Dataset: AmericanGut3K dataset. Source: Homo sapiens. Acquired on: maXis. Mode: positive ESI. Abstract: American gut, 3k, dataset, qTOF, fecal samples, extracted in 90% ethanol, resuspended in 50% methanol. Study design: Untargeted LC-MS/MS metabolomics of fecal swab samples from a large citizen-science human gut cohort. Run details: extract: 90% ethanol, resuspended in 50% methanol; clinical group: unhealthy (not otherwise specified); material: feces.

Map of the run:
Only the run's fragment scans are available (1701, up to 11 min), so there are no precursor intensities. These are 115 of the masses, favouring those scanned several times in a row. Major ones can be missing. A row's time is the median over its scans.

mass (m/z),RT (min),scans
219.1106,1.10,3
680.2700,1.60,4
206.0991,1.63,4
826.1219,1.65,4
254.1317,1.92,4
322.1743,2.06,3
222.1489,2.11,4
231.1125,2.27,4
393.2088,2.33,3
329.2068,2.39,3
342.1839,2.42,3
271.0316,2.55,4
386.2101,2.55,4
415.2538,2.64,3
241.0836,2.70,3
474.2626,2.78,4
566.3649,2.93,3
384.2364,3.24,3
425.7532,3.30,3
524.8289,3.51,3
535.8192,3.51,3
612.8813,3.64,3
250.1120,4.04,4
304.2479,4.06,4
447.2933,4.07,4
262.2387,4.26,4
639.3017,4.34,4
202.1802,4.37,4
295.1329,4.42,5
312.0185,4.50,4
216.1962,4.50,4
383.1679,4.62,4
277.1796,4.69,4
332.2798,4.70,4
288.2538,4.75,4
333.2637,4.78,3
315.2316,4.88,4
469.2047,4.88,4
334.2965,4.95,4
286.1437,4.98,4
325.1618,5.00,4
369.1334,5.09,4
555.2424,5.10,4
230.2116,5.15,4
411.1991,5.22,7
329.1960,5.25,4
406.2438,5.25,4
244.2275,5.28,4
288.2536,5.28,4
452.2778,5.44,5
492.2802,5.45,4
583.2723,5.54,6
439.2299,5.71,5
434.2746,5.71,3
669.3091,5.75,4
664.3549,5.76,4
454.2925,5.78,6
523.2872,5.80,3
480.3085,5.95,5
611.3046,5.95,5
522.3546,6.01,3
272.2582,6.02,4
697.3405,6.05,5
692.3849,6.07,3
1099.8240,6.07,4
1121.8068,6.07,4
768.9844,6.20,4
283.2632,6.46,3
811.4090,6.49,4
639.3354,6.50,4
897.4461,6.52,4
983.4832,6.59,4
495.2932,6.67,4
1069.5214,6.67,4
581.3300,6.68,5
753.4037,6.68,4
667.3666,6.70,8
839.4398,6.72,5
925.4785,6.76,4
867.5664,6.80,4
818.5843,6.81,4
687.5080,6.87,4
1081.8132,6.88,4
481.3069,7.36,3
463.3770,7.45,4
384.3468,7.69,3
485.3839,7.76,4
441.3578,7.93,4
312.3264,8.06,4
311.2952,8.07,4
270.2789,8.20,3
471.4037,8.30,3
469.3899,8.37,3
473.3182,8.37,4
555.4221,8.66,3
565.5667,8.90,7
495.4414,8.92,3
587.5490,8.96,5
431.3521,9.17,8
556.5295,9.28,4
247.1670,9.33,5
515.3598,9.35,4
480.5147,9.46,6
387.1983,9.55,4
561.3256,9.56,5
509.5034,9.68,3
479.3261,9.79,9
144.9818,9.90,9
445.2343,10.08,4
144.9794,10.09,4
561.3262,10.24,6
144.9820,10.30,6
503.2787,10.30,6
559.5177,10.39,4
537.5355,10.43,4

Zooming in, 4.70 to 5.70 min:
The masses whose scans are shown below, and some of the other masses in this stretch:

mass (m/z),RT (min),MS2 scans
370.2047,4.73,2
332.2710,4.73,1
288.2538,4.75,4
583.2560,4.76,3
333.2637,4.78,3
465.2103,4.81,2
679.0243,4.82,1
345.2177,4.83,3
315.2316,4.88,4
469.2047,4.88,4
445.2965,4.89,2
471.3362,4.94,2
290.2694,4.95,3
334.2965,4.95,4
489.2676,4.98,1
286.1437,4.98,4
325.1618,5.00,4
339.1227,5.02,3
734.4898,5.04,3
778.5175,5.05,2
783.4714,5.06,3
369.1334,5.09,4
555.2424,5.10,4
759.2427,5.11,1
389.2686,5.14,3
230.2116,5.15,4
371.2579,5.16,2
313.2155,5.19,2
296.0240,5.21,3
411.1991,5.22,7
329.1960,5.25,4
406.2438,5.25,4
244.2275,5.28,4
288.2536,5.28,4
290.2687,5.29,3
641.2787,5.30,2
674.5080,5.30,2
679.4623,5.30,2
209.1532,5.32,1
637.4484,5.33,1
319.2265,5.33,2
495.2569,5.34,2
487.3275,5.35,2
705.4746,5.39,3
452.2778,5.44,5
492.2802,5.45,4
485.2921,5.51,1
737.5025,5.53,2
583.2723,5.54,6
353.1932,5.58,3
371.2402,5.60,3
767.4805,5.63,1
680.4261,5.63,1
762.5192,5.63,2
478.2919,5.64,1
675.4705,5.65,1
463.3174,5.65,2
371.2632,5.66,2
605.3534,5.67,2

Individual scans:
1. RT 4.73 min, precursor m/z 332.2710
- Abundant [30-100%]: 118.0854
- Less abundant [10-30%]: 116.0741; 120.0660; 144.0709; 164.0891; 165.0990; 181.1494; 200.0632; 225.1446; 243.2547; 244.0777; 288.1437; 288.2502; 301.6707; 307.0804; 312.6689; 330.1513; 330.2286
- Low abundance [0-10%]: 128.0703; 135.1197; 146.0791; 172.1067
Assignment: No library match. No formula scored well. Low-mass fragments fit 120.0660 C4H10NO3+, 118.0854 C5H12NO2+.

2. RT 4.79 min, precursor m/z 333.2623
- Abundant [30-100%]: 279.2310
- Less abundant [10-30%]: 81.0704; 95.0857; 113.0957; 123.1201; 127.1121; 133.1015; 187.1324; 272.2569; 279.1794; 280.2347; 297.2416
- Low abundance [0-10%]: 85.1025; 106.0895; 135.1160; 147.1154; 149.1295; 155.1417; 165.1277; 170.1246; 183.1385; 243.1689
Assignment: C18H37O5+; most likely C18H36O5 as [M+H]+. No structure assigned.
Annotated peaks: 297.2416 C18H33O3+ (loss of 2 H2O); 279.2310 C18H31O2+ (loss of 3 H2O); 187.1324 C10H19O3+ (loss of C8H18O2); 183.1385 C11H19O2+; 165.1277 C11H17O+; 155.1417 C10H19O+ (loss of C8H18O4); 147.1154 C11H15+; 135.1160 C10H15+; 127.1121 C8H15O+; 113.0957 C7H13O+; 95.0857 C7H11+; 81.0704 C6H9+
Ranked candidates for C18H36O5 [M+H]+: 10,11,12-trihydroxyoctadecanoic acid, CCCCCCC(O)C(O)C(O)CCCCCCCCC(=O)O: 0.09; 9,11,12-trihydroxyoctadecanoic acid, CCCCCCC(O)C(O)CC(O)CCCCCCCC(=O)O: 0.04; 9,10,12-trihydroxyoctadecanoic acid, CCCCCCC(O)CC(O)C(O)CCCCCCCC(=O)O: 0.04; Isophloionolic acid, O=C(O)CCCCCCCC(O)C(O)CCCCCCCCO: 0.03; something else: 0.80

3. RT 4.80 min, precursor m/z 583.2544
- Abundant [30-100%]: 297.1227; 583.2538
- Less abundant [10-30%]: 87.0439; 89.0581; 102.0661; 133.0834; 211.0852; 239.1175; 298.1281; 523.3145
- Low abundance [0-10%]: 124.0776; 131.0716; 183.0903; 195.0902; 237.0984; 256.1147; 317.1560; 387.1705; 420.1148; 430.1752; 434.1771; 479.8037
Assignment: Best ion formula, uncertain: C33H35N4O6+.
Annotated peaks: 583.2538 C33H35N4O6+ (precursor); 430.1752 C25H24N3O4+ (loss of C8H11NO2); 387.1705 C24H23N2O3+ (loss of C9H12N2O3); 297.1227 C17H17N2O3+; 239.1175 C15H15N2O+; 237.0984 C10H13N4O3+; 211.0852 C13H11N2O+; 195.0902 C13H11N2+; 183.0903 C12H11N2+; 131.0716 C9H9N+•; 102.0661 C3H8N3O+; 87.0439 C4H7O2+

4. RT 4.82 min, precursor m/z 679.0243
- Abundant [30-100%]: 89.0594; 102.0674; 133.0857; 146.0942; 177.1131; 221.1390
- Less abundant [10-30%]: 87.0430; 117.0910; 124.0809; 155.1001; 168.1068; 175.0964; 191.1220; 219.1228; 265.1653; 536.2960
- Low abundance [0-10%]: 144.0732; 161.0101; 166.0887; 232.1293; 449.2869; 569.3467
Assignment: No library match. No formula scored well. Low-mass fragments fit 117.0910 C6H13O2+, 89.0594 C4H9O2+, 87.0430 C4H7O2+. Commonly read as 89.0594 (polyethylene glycol unit), though other structures fit.

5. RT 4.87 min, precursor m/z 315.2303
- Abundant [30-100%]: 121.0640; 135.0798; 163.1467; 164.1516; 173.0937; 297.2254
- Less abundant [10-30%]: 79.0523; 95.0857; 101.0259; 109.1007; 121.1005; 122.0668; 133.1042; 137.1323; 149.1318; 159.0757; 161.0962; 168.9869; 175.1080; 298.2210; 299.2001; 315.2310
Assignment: C21H31O2+; most likely C21H30O2 as [M+H]+. No structure assigned.
Annotated peaks: 315.2310 C21H31O2+ (precursor); 299.2001 C20H27O2+ (loss of CH4); 163.1467 C12H19+ (loss of C9H12O2); 161.0962 C11H13O+ (loss of C10H18O); 149.1318 C11H17+ (loss of C10H14O2); 137.1323 C10H17+ (loss of C11H14O2); 135.0798 C9H11O+ (loss of C12H20O); 121.1005 C9H13+ (loss of C12H18O2); 121.0640 C8H9O+ (loss of C13H22O); 109.1007 C8H13+; 95.0857 C7H11+
Ranked candidates for C21H30O2 [M+H]+: CC(O)C1CCC2C3CCC4=CC(=O)C=CC4(C)C3CCC12C (in silico): 0.11; CCC1(O)CCC2C3CCC4=CC(=O)C=CC4(C)C3CCC21C: 0.06; something else: 0.83

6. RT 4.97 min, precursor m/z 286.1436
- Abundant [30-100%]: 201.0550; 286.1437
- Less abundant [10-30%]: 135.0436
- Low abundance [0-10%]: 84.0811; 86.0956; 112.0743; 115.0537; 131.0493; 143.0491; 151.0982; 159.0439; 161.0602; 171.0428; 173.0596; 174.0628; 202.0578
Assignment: [M+H]+, C17H19NO3, O=C(C=CC=Cc1ccc2c(c1)OCO2)N1CCCCC1, Piperine [level 2].
Annotated peaks: 286.1437 C17H20NO3+ (precursor); 201.0550 C12H9O3+ from *C(=O)C=CC=Cc1ccc2c(c1)OCO2; 173.0596 C11H9O2+ from *C=CC=Cc1ccc2c(c1)OCO2; 171.0428 C11H7O2+ (loss of C6H13NO); 159.0439 C10H7O2+ (loss of C7H13NO); 143.0491 C10H7O+ (loss of C7H13NO2); 135.0436 C8H7O2+ (loss of C9H13NO); 115.0537 C9H7+ (loss of C8H13NO3); 86.0956 C5H12N+ from *N1CCCCC1; 84.0811 C5H10N+ tetrahydropyridinium (piperidine type)

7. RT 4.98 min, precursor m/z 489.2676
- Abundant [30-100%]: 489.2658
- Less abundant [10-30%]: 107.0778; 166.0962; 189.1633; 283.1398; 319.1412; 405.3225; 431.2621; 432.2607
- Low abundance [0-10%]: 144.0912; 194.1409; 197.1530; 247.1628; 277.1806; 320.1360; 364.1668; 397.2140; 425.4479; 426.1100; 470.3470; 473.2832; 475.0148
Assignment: Best ion formula, uncertain: C22H42NaO10+. This scan alone may not settle the call.

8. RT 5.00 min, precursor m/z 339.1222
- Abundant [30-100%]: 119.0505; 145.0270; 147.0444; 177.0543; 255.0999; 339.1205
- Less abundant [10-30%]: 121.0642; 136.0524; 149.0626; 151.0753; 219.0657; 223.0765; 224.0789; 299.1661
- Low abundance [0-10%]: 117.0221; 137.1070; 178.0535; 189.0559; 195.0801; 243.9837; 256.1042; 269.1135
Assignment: Level 3: C20H18O5 | [M+H]+ | Demethoxycurcumin or isomer | COc1cc(C=CC(=O)CC(=O)C=Cc2ccc(O)cc2)ccc1O.
Annotated peaks: 339.1205 C20H19O5+ (precursor); 255.0999 C16H15O3+ (loss of C4H4O2); 219.0657 C12H11O4+ (loss of C8H8O); 195.0801 C14H11O+ (loss of C6H8O4); 177.0543 C10H9O3+ (loss of C10H10O2); 151.0753 C9H11O2+ (loss of C11H8O3); 147.0444 C9H7O2+ (loss of C11H12O3); 145.0270 C9H5O2+ (loss of C11H14O3); 121.0642 C8H9O+

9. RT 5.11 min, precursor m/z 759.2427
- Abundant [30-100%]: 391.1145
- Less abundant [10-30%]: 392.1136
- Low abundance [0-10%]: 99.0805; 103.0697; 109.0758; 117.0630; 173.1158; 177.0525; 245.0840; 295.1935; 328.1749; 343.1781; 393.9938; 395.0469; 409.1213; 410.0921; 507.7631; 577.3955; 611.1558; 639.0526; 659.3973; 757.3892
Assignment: Composition C42H40NaO12+; not identified further. This scan alone may not settle the call.
Annotated peaks: 611.1558 C34H27O11+ (loss of C8H13NaO); 392.1136 C28H17NaO+•; 177.0525 C8H10NaO3+; 173.1158 C9H17O3+; 99.0805 C6H11O+

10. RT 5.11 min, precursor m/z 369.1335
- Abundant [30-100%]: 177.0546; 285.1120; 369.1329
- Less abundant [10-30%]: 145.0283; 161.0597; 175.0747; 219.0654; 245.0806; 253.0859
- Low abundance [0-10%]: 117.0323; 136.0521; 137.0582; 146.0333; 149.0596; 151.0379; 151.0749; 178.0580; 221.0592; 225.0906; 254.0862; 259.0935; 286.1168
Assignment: curcumin, C21H20O6, [M+H]+, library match (level 2). SMILES C(=O)(C=Cc1ccc(O)c(OC)c1)CC(=O)C=Cc1ccc(O)c(OC)c1 The isomer COc1ccc(C=CC(=O)CC(=O)C=Cc2cccc(O)c2OC)cc1O fits about as well.
Annotated peaks: 369.1329 C21H21O6+ (precursor); 285.1120 C17H17O4+ (loss of C4H4O2); 253.0859 C16H13O3+ (loss of C5H8O3); 245.0806 C14H13O4+ (loss of C7H8O2); 219.0654 C12H11O4+ (loss of C9H10O2); 177.0546 C10H9O3+ (loss of C11H12O3); 175.0747 C11H11O2+ (loss of C10H10O4); 161.0597 C10H9O2+; 151.0749 C9H11O2+; 151.0379 C8H7O3+; 145.0283 C9H5O2+

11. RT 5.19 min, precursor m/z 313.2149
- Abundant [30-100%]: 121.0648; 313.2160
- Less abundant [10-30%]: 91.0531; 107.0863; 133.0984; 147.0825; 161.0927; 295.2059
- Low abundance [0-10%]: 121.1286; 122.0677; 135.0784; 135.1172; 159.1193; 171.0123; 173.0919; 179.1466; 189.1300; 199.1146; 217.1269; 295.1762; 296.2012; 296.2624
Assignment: Composition C21H29O2+; not identified further. This scan alone may not settle the call.
Annotated peaks: 313.2160 C21H29O2+ (precursor); 295.2059 C21H27O+ (loss of H2O); 135.1172 C10H15+ (loss of C11H14O2); 121.0648 C8H9O+ (loss of C13H20O); 91.0531 C7H7+
Ranked candidates for C21H28O2 [M+H]+: Delta(1)-progesterone, CC(=O)C1CCC2C3CCC4=CC(=O)C=CC4(C)C3CCC12C: 0.22; COc1ccc2c(c1)CCC1C2CCC2(C)C(O)C3CCC12C3: 0.16; C=CC1(O)CCC2C3CCc4cc(OC)ccc4C3CCC21C: 0.10; CC(=O)C1CCC2C3CCc4ccc(O)c(C)c4C3CCC12C: 0.06; something else: 0.46

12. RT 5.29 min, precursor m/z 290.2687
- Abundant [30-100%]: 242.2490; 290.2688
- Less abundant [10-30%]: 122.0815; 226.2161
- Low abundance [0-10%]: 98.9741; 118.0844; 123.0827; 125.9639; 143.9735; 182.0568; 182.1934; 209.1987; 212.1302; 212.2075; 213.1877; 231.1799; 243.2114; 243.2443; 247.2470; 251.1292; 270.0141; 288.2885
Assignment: Best ion formula, uncertain: C16H36NO3+. This scan alone may not settle the call.

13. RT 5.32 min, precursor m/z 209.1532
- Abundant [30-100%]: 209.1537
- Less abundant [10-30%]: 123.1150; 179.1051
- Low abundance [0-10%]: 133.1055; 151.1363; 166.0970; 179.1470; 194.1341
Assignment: Composition C13H21O2+; not identified further. This scan alone may not settle the call.

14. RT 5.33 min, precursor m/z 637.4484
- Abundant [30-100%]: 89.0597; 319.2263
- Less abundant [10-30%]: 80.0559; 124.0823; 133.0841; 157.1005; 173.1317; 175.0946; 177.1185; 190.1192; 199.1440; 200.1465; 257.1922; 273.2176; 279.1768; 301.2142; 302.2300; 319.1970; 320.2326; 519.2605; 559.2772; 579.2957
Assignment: Best ion formula, uncertain: C40H61O6+.

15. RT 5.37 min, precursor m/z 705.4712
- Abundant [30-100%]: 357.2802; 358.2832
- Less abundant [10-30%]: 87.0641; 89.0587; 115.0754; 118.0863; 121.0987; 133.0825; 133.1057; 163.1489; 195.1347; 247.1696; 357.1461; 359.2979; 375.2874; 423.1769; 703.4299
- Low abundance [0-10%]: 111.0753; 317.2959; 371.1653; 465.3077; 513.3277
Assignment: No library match. No formula scored well. Low-mass fragments fit 118.0863 C5H12NO2+, 115.0754 C6H11O2+, 89.0587 C4H9O2+. Commonly read as 89.0587 (polyethylene glycol unit), though other structures fit.

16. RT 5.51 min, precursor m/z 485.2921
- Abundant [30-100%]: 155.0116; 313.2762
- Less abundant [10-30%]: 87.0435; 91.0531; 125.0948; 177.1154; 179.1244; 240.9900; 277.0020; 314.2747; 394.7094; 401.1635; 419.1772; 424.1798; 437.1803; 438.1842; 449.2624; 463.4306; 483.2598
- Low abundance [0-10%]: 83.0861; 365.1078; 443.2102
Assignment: Best ion formula, uncertain: C26H45O6S+. Much of the strong signal is not assigned to this ion.

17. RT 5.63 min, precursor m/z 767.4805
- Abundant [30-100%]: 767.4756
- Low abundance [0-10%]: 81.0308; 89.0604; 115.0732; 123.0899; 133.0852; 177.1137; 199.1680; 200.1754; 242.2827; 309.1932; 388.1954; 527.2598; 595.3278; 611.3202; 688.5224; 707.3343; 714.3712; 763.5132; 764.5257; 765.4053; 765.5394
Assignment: Best ion formula, uncertain: C36H72NaO15+. This scan alone may not settle the call.

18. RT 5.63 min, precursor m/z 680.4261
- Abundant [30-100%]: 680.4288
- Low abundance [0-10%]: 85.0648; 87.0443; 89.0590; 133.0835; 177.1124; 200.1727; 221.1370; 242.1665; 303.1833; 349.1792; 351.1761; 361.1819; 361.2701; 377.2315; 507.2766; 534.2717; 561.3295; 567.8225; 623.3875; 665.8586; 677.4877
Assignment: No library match. No formula scored well. Low-mass fragments fit 89.0590 C4H9O2+, 87.0443 C4H7O2+, 85.0648 C5H9O+. Commonly read as 89.0590 (polyethylene glycol unit), though other structures fit.

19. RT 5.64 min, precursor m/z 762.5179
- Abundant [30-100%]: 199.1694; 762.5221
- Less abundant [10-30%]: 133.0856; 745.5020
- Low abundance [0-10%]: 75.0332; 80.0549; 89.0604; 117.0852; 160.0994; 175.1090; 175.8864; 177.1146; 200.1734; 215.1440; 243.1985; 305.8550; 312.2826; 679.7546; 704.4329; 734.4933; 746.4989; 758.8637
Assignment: [M+NH4]+ of C36H72O15; best candidate, uncertain: CCCCCCCCCC(=O)OCCOCCOCCOCCOCCOCCOCCOCCOCCOCCOCCOCCOCCO. Another ion of the same compound would help confirm this.
Annotated peaks: 762.5221 C36H76NO15+ (precursor); 199.1694 C12H23O2+; 89.0604 C4H9O2+

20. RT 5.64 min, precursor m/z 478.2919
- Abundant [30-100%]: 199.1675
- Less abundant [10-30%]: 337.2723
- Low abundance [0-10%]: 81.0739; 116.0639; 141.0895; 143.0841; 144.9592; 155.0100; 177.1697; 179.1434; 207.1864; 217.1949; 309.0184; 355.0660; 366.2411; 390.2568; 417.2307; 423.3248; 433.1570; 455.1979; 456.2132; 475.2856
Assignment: Best ion formula, uncertain: C23H45NO7P+.
Annotated peaks: 366.2411 C17H37NO5P+ (loss of C6H8O2); 337.2723 C21H37O3+ (loss of C2H8NO4P); 217.1949 C16H25+; 199.1675 C12H23O2+; 179.1434 C12H19O+; 155.0100 C3H8O5P+; 143.0841 C11H11+

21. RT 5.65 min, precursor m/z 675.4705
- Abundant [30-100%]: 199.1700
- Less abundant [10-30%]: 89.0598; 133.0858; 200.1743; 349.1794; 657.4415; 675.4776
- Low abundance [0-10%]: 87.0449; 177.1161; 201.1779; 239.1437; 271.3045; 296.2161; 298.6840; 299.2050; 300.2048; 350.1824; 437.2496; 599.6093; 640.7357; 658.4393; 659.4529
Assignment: Best ion formula, uncertain: C32H68NO13+. The selected precursor is its M+1 isotope peak.

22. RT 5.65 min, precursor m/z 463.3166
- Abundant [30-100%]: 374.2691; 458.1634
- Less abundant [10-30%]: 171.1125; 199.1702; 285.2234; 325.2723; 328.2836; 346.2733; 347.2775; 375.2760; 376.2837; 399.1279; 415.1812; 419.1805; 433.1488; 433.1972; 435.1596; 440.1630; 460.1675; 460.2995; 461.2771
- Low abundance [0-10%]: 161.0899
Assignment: Best ion formula, uncertain: C26H43N2O5+.

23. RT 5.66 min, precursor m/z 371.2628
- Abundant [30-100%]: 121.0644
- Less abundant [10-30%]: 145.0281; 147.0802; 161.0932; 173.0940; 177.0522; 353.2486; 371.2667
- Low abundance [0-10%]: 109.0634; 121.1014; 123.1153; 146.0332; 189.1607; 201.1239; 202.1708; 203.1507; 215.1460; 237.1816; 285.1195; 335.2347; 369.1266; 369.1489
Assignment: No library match. Tentative formulas, best first: C21H39O3S+ 0.17. Low-mass fragments fit 121.1014 C9H13+.

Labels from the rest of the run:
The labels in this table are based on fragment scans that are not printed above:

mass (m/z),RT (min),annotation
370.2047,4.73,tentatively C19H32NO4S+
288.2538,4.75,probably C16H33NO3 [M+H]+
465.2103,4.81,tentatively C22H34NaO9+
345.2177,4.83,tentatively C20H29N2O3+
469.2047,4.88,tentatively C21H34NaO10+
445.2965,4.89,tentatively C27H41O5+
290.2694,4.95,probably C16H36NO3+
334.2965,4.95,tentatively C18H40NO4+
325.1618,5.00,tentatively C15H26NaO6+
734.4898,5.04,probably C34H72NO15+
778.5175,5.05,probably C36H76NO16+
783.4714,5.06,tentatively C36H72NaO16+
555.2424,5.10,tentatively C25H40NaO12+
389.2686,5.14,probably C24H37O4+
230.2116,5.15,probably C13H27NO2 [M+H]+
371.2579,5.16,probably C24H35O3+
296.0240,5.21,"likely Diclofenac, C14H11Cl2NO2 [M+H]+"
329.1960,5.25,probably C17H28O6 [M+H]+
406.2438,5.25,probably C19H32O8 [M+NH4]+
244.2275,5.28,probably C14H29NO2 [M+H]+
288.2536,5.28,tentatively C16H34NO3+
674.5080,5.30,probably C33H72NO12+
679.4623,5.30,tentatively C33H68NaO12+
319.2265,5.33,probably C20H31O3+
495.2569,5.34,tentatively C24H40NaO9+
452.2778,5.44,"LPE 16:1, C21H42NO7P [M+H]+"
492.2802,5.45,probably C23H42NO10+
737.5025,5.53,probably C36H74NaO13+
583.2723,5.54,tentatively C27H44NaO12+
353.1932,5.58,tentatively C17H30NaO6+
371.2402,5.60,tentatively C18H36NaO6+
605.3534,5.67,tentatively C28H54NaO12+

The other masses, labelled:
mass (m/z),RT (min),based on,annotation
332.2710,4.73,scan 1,not assigned
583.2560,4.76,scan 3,tentatively C33H35N4O6+
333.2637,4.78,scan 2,probably C18H36O5 [M+H]+
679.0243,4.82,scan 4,not assigned
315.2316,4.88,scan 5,probably C21H30O2 [M+H]+
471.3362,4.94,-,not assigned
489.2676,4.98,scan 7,tentatively C22H42NaO10+
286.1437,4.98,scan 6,"putatively Piperine, C17H19NO3 [M+H]+"
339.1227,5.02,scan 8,"tentatively Demethoxycurcumin or an isomer, C20H18O5 [M+H]+"
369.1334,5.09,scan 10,"putatively curcumin or an isomer, C21H20O6 [M+H]+"
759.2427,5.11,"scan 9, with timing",probably [2M+Na]+ of the molecule that gives 369.1334 (putatively curcumin or an isomer)
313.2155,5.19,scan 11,probably C21H29O2+
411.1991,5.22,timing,probably [M+Na]+ of the molecule that gives 406.2438 (C19H32O8)
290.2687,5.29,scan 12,tentatively C16H36NO3+
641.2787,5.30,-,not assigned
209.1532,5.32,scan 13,probably C13H21O2+
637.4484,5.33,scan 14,tentatively C40H61O6+
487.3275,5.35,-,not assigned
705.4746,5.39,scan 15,not assigned
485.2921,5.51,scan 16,tentatively C26H45O6S+ (the spectrum may be mixed)
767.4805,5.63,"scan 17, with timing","probably [M+Na]+ of the molecule that gives 762.5192 (C36H72O15), usually a lab contaminant"
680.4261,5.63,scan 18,not assigned
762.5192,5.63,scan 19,"tentatively CCCCCCCCCC(=O)OCCOCCOCCOCCOCCOCCOCCOCCOCCOCCOCCOCCOCCO, C36H72O15 [M+NH4]+, usually a lab contaminant"
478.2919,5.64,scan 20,tentatively C23H45NO7P+
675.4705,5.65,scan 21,perhaps an isotope peak of C32H68NO13+
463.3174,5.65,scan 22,tentatively C26H43N2O5+
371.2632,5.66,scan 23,not assigned

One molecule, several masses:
- At 5.09 min, 2 masses probably come from one molecule, putatively curcumin or an isomer (C21H20O6): 369.1334 [M+H]+ and 759.2427 [2M+Na]+.
- At 5.25 min, 2 masses probably come from one molecule, C19H32O8: 406.2438 [M+NH4]+ and 411.1991 [M+Na]+.
- At 5.63 min, 2 masses probably come from one molecule, tentatively CCCCCCCCCC(=O)OCCOCCOCCOCCOCCOCCOCCOCCOCCOCCOCCOCCOCCO (C36H72O15), usually a lab contaminant: 762.5192 [M+NH4]+ and 767.4805 [M+Na]+.